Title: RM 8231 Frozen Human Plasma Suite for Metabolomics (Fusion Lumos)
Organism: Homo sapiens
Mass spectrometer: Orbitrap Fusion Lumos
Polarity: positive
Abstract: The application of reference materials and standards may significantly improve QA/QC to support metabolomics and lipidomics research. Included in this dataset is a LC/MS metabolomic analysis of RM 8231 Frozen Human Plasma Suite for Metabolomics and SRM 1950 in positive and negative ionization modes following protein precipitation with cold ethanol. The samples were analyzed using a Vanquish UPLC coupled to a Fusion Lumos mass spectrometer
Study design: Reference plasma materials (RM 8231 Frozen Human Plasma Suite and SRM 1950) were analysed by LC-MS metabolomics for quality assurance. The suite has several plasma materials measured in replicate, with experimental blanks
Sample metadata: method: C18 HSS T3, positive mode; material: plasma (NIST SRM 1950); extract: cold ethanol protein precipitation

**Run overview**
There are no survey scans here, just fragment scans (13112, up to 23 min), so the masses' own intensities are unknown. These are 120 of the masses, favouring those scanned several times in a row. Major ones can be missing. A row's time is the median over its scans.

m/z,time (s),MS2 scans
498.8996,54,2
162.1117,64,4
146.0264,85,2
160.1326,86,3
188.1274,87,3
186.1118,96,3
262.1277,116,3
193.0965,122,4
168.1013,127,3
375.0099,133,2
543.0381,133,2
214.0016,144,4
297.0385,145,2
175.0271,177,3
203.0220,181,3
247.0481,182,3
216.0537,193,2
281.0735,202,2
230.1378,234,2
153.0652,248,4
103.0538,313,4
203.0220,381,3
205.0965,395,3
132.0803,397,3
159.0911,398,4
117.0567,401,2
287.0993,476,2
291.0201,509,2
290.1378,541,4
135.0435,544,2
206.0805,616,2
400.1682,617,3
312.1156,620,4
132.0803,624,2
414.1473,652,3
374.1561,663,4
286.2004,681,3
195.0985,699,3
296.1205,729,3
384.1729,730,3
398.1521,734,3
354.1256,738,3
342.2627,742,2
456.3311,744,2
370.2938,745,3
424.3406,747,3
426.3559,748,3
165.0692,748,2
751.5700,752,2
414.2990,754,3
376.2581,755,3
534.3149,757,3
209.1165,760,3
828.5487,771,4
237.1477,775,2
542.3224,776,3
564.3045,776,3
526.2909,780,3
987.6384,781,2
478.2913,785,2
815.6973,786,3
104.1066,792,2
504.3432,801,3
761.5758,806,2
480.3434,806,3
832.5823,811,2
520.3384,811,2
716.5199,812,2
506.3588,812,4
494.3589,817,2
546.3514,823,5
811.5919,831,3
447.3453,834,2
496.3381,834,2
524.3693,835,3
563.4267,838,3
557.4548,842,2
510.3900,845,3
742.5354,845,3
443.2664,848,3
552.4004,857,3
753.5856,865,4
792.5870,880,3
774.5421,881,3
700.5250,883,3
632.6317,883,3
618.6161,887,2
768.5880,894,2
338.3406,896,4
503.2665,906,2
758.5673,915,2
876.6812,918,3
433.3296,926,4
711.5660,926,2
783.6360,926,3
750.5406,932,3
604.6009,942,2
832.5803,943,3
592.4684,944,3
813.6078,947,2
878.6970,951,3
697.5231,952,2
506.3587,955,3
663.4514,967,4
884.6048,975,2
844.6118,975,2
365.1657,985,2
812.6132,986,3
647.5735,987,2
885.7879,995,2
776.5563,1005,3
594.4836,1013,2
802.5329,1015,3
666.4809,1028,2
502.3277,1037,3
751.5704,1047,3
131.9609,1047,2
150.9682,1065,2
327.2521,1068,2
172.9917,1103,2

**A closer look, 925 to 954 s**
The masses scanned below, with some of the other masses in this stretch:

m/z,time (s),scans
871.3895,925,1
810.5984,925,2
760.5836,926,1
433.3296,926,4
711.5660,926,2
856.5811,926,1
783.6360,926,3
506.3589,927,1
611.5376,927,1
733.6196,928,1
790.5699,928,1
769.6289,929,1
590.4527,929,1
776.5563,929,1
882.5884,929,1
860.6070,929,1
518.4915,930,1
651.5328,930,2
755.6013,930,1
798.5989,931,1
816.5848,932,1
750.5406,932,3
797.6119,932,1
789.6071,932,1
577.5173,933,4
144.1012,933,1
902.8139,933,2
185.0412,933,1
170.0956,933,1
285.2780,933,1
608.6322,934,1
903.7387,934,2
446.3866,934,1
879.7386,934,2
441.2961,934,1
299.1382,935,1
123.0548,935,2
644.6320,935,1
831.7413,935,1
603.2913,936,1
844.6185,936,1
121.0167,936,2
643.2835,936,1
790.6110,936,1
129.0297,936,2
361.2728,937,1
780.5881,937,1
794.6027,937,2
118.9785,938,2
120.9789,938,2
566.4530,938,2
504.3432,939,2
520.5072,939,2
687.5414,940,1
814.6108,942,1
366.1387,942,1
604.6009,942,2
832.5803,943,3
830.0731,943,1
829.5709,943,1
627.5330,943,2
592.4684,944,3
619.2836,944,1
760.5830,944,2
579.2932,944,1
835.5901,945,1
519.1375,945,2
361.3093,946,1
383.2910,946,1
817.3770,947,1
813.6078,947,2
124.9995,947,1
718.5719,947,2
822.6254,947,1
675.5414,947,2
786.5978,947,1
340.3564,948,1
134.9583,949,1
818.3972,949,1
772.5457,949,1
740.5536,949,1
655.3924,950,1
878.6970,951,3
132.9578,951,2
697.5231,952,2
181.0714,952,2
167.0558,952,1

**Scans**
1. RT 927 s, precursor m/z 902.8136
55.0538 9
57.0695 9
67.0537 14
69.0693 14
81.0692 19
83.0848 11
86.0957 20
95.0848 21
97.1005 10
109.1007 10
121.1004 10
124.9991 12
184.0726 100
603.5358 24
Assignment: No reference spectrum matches. No confident formula. Small ions: 121.1004 C9H13+, 109.1007 C8H13+, 97.1005 C7H13+, 95.0848 C7H11+, 86.0957 C5H12N+, 83.0848 C6H11+, 81.0692 C6H9+, 69.0693 C5H9+, 67.0537 C5H7+, 57.0695 C4H9+, 55.0538 C4H7+.

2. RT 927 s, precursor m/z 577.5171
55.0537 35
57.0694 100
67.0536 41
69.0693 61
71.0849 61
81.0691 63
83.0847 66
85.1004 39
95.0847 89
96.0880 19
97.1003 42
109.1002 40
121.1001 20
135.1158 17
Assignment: Ion formula C37H69O4+; adduct and structure open. Estimated probability 1.00.
Peak formulas, by exact mass:
  135.1158: C10H15+
  121.1001: C9H13+
  109.1002: C8H13+
  97.1003: C7H13+
  95.0847: C7H11+
  85.1004: C6H13+
  83.0847: C6H11+
  81.0691: C6H9+
  71.0849: C5H11+
  69.0693: C5H9+
  67.0536: C5H7+
  57.0694: C4H9+
  55.0537: C4H7+

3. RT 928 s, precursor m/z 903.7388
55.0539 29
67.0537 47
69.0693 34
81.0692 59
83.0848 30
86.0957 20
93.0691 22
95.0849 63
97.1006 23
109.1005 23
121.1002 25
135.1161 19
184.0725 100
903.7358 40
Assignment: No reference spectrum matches. No confident formula. Small ions: 135.1161 C10H15+, 121.1002 C9H13+, 109.1005 C8H13+, 97.1006 C7H13+, 95.0849 C7H11+, 93.0691 C7H9+, 86.0957 C5H12N+, 83.0848 C6H11+, 81.0692 C6H9+, 69.0693 C5H9+, 67.0537 C5H7+, 55.0539 C4H7+.

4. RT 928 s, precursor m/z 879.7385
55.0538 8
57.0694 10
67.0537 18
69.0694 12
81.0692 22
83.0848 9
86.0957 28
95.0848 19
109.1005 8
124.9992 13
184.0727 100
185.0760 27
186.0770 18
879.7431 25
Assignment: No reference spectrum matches. No confident formula. Small ions: 109.1005 C8H13+, 95.0848 C7H11+, 86.0957 C5H12N+, 83.0848 C6H11+, 81.0692 C6H9+, 69.0694 C5H9+, 67.0537 C5H7+, 57.0694 C4H9+, 55.0538 C4H7+.

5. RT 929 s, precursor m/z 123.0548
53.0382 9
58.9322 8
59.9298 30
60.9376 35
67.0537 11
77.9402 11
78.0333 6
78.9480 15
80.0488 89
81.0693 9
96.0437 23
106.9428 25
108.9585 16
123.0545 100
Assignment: C6H6N2O, seen as [M+H]+; assigned to Nicotinamide, NC(=O)c1cccnc1.

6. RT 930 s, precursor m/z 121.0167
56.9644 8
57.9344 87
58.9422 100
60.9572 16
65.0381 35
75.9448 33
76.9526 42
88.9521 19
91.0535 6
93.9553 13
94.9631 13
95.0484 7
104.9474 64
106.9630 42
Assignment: Likely inorganic or metal-containing ion. Estimated probability 0.80.

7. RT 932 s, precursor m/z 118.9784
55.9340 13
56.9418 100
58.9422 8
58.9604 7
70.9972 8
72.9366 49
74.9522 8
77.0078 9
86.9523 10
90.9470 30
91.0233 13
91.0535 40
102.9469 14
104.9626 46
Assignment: Probably not a sample metabolite as such: iron adduct ion, FeC2H7O2+. Estimated probability 0.97.

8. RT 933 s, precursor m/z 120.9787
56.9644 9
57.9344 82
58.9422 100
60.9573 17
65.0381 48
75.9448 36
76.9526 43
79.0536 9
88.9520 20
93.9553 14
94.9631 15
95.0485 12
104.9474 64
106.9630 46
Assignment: Likely inorganic or metal-containing ion. Estimated probability 0.80.

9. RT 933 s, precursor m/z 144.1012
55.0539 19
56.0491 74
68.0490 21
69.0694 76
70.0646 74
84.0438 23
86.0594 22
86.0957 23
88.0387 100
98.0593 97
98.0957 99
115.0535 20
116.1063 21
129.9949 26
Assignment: Ion formula C7H14NO2+; adduct and structure open. Estimated probability 0.99.
Peak formulas, by exact mass:
  116.1063: C6H14NO+
  98.0957: C6H12N+
  98.0593: C5H8NO+
  88.0387: C3H6NO2+
  86.0957: C5H12N+
  86.0594: C4H8NO+
  84.0438: C4H6NO+
  70.0646: C4H8N+
  69.0694: C5H9+
  68.0490: C4H6N+
  56.0491: C3H6N+
  55.0539: C4H7+

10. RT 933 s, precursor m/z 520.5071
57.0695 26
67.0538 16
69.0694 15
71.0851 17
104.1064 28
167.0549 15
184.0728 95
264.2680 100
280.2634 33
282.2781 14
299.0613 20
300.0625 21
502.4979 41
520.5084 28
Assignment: Level 3: Cer 18:1;O2/16:0 | C34H67NO3 | [M+H-H2O]+.
Peak formulas, by exact mass:
  520.5084: C34H66NO2+ (precursor)
  282.2781: C18H36NO+
  71.0851: C5H11+
  69.0694: C5H9+
  67.0538: C5H7+
  57.0695: C4H9+

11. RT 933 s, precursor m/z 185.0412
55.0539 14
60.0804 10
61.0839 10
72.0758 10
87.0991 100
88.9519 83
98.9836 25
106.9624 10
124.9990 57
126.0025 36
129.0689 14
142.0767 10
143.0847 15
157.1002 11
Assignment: Ion formula probably C6H10NaO5+. The call may need more than this one scan. Much of the strong signal is not assigned to this ion.

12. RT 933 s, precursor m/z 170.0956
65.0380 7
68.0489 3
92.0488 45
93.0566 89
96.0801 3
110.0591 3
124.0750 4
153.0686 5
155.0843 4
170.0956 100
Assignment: Ion formula C12H12N+; adduct and structure open. Estimated probability 1.00. Likely class: Benzene and substituted derivatives.
Peak formulas, by exact mass:
  170.0956: C12H12N+ (precursor)
  153.0686: C12H9+
  93.0566: C6H7N+•
  92.0488: C6H6N+
  65.0380: C5H5+

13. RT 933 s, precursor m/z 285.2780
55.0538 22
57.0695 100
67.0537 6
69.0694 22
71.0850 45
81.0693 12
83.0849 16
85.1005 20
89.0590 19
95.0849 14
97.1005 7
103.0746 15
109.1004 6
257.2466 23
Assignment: A weak lead: FA 16:0 ethyl ester, C18H36O2, [M+H]+. Estimated probability 0.65.
Peak formulas, by exact mass:
  257.2466: C16H33O2+
  109.1004: C8H13+
  103.0746: C5H11O2+
  97.1005: C7H13+
  95.0849: C7H11+
  85.1005: C6H13+
  83.0849: C6H11+
  81.0693: C6H9+
  71.0850: C5H11+
  69.0694: C5H9+
  67.0537: C5H7+
  57.0695: C4H9+
  55.0538: C4H7+

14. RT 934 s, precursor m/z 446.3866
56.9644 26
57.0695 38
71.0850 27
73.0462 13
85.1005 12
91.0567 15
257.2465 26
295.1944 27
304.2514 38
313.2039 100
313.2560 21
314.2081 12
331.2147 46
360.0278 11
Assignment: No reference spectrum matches. No confident formula. Small ions: 85.1005 C6H13+, 71.0850 C5H11+, 57.0695 C4H9+.

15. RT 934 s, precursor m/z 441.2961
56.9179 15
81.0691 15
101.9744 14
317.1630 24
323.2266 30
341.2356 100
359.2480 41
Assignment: Ion formula C26H42NaO4+; adduct and structure open. This ion alone may not settle the call. Much of the strong signal is not assigned to this ion.

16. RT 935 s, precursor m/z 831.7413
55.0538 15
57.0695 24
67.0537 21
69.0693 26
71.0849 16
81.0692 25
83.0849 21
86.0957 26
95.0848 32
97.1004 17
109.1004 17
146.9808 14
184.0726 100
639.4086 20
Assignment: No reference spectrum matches. No confident formula. Small ions: 109.1004 C8H13+, 97.1004 C7H13+, 95.0848 C7H11+, 86.0957 C5H12N+, 83.0849 C6H11+, 81.0692 C6H9+, 71.0849 C5H11+, 69.0693 C5H9+, 67.0537 C5H7+, 57.0695 C4H9+, 55.0538 C4H7+.

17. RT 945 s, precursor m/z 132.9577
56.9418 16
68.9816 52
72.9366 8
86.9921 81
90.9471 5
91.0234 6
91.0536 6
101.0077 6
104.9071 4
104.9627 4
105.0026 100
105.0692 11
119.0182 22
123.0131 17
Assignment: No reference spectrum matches. No confident formula.

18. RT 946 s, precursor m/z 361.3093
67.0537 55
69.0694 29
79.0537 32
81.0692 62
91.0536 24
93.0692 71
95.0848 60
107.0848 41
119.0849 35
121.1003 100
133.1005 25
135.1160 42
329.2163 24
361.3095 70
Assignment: Likely the lipid FA 24:4 (C24H40O2, [M+H]+). Estimated probability 0.83.
Peak formulas, by exact mass:
  361.3095: C24H41O2+ (precursor)
  135.1160: C10H15+
  133.1005: C10H13+
  121.1003: C9H13+
  119.0849: C9H11+
  107.0848: C8H11+
  95.0848: C7H11+
  93.0692: C7H9+
  91.0536: C7H7+
  81.0692: C6H9+
  79.0537: C6H7+
  69.0694: C5H9+
  67.0537: C5H7+

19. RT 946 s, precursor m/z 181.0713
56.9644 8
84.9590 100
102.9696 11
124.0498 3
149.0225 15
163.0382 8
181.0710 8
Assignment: Ion formula probably C7H9N4O2+. A better scan would help confirm this. Much of the strong signal is not assigned to this ion.

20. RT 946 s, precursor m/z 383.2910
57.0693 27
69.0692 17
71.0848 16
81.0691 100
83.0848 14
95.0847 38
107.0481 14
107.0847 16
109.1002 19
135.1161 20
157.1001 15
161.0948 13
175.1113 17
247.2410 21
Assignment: Elutes with scan 18, and together they fit one molecule, C24H40O2, as [M+H]+ there and [M+Na]+ here. Likely the lipid FA 24:4 (C24H40O2, [M+Na]+). This ion alone may not settle the call. Estimated probability 0.78.
Peak formulas, by exact mass:
  247.2410: C18H31+
  175.1113: C12H15O+
  161.0948: C11H13O+
  157.1001: C12H13+
  135.1161: C10H15+
  109.1002: C8H13+
  107.0847: C8H11+
  107.0481: C7H7O+
  95.0847: C7H11+
  83.0848: C6H11+
  81.0691: C6H9+
  71.0848: C5H11+
  69.0692: C5H9+
  57.0693: C4H9+

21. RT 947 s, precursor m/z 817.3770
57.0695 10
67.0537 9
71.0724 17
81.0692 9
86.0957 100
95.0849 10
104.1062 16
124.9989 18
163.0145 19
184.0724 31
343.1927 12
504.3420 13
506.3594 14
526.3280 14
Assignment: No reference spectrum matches. No confident formula. Small ions: 104.1062 C5H14NO+, 95.0849 C7H11+, 86.0957 C5H12N+, 81.0692 C6H9+, 67.0537 C5H7+, 57.0695 C4H9+.

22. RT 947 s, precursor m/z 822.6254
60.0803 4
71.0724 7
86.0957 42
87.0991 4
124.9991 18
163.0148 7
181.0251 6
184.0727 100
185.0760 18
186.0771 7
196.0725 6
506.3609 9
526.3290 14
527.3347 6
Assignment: A weak lead: PC O-40:6, C48H86NO7P, [M+H]+. What was isolated is the M+2 isotope of that ion. Estimated probability 0.56.

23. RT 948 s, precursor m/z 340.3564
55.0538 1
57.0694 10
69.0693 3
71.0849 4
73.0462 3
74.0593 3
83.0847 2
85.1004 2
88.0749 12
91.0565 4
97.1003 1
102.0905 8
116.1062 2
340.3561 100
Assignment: [M+H]+ of C22H45NO; a weak lead is Docosanamide, CCCCCCCCCCCCCCCCCCCCCC(N)=O or something close to it. Estimated probability 0.63.
Peak formulas, by exact mass:
  340.3561: C22H46NO+ (precursor)
  116.1062: C6H14NO+
  102.0905: C5H12NO+
  97.1003: C7H13+
  88.0749: C4H10NO+
  85.1004: C6H13+
  83.0847: C6H11+
  74.0593: C3H8NO+
  71.0849: C5H11+
  69.0693: C5H9+
  57.0694: C4H9+
  55.0538: C4H7+

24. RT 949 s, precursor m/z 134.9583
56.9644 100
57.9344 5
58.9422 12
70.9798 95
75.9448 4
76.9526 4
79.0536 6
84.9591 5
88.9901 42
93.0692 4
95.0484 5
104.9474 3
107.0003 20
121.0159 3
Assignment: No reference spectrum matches. No confident formula.

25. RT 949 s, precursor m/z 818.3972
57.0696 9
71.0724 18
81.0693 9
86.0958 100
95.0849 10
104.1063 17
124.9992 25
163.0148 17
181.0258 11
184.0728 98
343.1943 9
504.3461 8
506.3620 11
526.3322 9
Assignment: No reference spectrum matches. No confident formula. Small ions: 104.1063 C5H14NO+, 95.0849 C7H11+, 86.0958 C5H12N+, 81.0693 C6H9+, 57.0696 C4H9+.

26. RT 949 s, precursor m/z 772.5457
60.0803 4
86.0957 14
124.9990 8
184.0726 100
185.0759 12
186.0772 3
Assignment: Likely the lipid PC 34:3;O (C42H78NO9P, [M+H]+). Estimated probability 0.87.
Peak formulas, by exact mass:
  184.0726: C5H15NO4P+
  124.9990: C2H6O4P+
  86.0957: C5H12N+

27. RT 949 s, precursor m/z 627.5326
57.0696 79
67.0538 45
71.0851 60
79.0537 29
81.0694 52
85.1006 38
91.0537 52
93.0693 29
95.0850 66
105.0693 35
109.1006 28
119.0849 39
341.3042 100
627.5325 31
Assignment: Ion formula probably C41H71O4+. Estimated probability 0.51.
Peak formulas, by exact mass:
  627.5325: C41H71O4+ (precursor)
  119.0849: C9H11+
  109.1006: C8H13+
  105.0693: C8H9+
  95.0850: C7H11+
  93.0693: C7H9+
  91.0537: C7H7+
  85.1006: C6H13+
  81.0694: C6H9+
  79.0537: C6H7+
  71.0851: C5H11+
  67.0538: C5H7+
  57.0696: C4H9+

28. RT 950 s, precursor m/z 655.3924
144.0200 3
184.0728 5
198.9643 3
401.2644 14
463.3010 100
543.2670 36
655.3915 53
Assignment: Likely formula C33H61O9P ([M+Na]+, ion C33H61NaO9P+). This ion alone may not settle the call. Estimated probability 0.74.
Peak formulas, by exact mass:
  655.3915: C33H61NaO9P+ (precursor)
  543.2670: C25H45NaO9P+

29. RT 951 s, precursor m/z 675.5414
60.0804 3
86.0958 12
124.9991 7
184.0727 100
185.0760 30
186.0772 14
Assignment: sphingomyelin; SM 32:1;O2; C37H75N2O6P; [M+H]+.
Peak formulas, by exact mass:
  184.0727: C5H15NO4P+
  124.9991: C2H6O4P+
  86.0958: C5H12N+

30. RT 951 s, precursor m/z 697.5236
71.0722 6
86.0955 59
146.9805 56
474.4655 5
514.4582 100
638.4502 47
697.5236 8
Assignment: Comes out with scan 29, and together they fit one molecule, C37H75N2O6P, as [M+H]+ there and [M+Na]+ here. Lipid SM 32:1;O2 (C37H75N2O6P, [M+Na]+); chains and positions are not fixed. Estimated probability 0.98.
Peak formulas, by exact mass:
  697.5236: C37H75N2NaO6P+ (precursor)
  514.4582: C34H60NO2+
  146.9805: C2H5NaO4P+
  86.0955: C5H12N+

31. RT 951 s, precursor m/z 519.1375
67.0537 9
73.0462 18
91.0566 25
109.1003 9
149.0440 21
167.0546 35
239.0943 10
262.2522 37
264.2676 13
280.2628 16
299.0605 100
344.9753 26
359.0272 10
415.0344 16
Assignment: Likely siloxane background ion. Estimated probability 0.95.

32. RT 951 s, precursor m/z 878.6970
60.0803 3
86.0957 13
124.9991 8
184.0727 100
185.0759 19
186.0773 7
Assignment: [M+H]+ of PC O-44:5, C52H96NO7P (rule-based lipid annotation).
Peak formulas, by exact mass:
  184.0727: C5H15NO4P+
  124.9991: C2H6O4P+
  86.0957: C5H12N+

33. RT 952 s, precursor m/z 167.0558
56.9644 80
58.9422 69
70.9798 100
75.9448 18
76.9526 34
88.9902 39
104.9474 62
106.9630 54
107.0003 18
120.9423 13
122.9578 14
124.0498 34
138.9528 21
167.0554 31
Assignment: Likely formula C6H6N4O2 ([M+H]+, ion C6H7N4O2+). Much of the strong signal is not assigned to this ion.

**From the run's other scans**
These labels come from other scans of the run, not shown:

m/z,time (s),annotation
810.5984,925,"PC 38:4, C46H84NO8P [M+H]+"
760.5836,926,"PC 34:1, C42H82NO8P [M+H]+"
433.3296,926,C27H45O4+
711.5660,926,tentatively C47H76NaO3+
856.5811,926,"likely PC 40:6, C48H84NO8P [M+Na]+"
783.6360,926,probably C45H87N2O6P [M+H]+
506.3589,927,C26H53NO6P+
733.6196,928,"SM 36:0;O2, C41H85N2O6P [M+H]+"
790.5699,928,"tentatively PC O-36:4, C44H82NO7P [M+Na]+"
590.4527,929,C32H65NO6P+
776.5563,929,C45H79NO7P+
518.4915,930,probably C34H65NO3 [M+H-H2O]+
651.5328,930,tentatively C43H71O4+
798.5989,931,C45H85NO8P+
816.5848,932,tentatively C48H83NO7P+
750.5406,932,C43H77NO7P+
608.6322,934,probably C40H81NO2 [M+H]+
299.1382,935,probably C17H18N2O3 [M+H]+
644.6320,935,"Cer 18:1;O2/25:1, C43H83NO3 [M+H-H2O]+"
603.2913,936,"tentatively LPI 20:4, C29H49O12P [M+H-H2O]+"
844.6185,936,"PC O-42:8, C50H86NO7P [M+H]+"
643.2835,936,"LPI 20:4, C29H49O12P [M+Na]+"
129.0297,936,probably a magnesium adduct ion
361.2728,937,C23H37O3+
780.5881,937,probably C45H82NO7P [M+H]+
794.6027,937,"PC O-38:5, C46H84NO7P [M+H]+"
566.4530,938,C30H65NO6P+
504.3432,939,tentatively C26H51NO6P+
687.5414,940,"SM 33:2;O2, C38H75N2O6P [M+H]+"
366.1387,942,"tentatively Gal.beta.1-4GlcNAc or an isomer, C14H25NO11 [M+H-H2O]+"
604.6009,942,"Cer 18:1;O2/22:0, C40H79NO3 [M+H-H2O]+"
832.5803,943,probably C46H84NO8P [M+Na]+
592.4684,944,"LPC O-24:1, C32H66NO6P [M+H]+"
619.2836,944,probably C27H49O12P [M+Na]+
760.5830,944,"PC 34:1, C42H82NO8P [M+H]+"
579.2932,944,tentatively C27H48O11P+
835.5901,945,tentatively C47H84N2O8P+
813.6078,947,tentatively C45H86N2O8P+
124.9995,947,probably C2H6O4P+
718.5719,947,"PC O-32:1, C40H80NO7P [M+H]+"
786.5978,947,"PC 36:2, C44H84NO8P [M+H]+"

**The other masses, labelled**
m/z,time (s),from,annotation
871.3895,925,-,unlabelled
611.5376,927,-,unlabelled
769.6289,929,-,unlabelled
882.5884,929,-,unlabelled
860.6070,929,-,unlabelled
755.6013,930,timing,probably [M+Na]+ of the molecule that gives 733.6196 (SM 36:0;O2)
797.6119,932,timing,probably [M+NH4]+ of the molecule that gives 780.5881 (C45H82NO7P)
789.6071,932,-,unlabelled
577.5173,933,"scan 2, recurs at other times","C37H69O4+ (perhaps background, or a peak's tail)"
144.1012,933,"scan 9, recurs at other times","C7H14NO2+ (perhaps background, or a peak's tail)"
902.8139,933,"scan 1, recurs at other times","unlabelled (perhaps background, or a peak's tail)"
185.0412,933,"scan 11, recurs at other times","tentatively C6H10NaO5+ (the spectrum may be mixed) (perhaps background, or a peak's tail)"
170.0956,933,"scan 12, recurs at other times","C12H12N+ (perhaps background, or a peak's tail)"
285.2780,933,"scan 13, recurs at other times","tentatively FA 16:0 ethyl ester, C18H36O2 [M+H]+ (perhaps background, or a peak's tail)"
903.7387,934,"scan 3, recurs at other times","unlabelled (perhaps background, or a peak's tail)"
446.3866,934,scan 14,unlabelled
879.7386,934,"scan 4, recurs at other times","unlabelled (perhaps background, or a peak's tail)"
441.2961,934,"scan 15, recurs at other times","probably C26H42NaO4+ (the spectrum may be mixed) (perhaps background, or a peak's tail)"
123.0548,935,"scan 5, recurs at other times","likely Nicotinamide, C6H6N2O [M+H]+ (perhaps background, or a peak's tail)"
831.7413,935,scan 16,unlabelled
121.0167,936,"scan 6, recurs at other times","probably an inorganic or metal-containing ion (perhaps background, or a peak's tail)"
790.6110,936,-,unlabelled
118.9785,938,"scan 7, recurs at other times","probably an iron adduct ion (perhaps background, or a peak's tail)"
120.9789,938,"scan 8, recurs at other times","probably an inorganic or metal-containing ion (perhaps background, or a peak's tail)"
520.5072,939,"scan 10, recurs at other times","Cer 18:1;O2/16:0, C34H67NO3 [M+H-H2O]+ (perhaps background, or a peak's tail)"
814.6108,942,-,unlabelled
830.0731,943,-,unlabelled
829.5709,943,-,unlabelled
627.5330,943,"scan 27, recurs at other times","tentatively C41H71O4+ (perhaps background, or a peak's tail)"
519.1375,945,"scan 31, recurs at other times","probably a siloxane background ion (perhaps background, or a peak's tail)"
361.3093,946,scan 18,"likely FA 24:4, C24H40O2 [M+H]+"
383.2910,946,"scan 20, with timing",probably [M+Na]+ of the molecule that gives 361.3093 (likely FA 24:4)
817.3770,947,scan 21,unlabelled
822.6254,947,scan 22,perhaps an isotope peak of C48H87NO7P+
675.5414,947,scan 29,"SM 32:1;O2, C37H75N2O6P [M+H]+"
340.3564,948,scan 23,"tentatively Docosanamide or an isomer, C22H45NO [M+H]+, usually a lab contaminant"
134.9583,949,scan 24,unlabelled
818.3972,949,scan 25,unlabelled
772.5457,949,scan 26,"likely PC 34:3;O, C42H78NO9P [M+H]+"
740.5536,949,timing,probably [M+Na]+ of the molecule that gives 718.5719 (PC O-32:1)
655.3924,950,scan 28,probably C33H61O9P [M+Na]+
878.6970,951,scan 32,"PC O-44:5, C52H96NO7P [M+H]+"
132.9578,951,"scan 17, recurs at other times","unlabelled (perhaps background, or a peak's tail)"
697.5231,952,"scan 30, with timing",probably [M+Na]+ of the molecule that gives 675.5414 (SM 32:1;O2)
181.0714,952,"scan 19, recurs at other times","tentatively C7H9N4O2+ (the spectrum may be mixed) (perhaps background, or a peak's tail)"
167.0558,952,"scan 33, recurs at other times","probably C6H6N4O2 [M+H]+ (the spectrum may be mixed) (perhaps background, or a peak's tail)"

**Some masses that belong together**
- At 928 s, 2 masses probably come from one molecule, SM 36:0;O2 (C41H85N2O6P): 733.6196 [M+H]+ and 755.6013 [M+Na]+.
- At 937 s, 2 masses probably come from one molecule, C45H82NO7P: 780.5881 [M+H]+ and 797.6119 [M+NH4]+.
- At 946 s, 2 masses probably come from one molecule, likely FA 24:4 (C24H40O2): 361.3093 [M+H]+ and 383.2910 [M+Na]+.
- At 947 s, 2 masses probably come from one molecule, PC O-32:1 (C40H80NO7P): 718.5719 [M+H]+ and 740.5536 [M+Na]+.
- At 947 s, 2 masses probably come from one molecule, SM 32:1;O2 (C37H75N2O6P): 675.5414 [M+H]+ and 697.5231 [M+Na]+.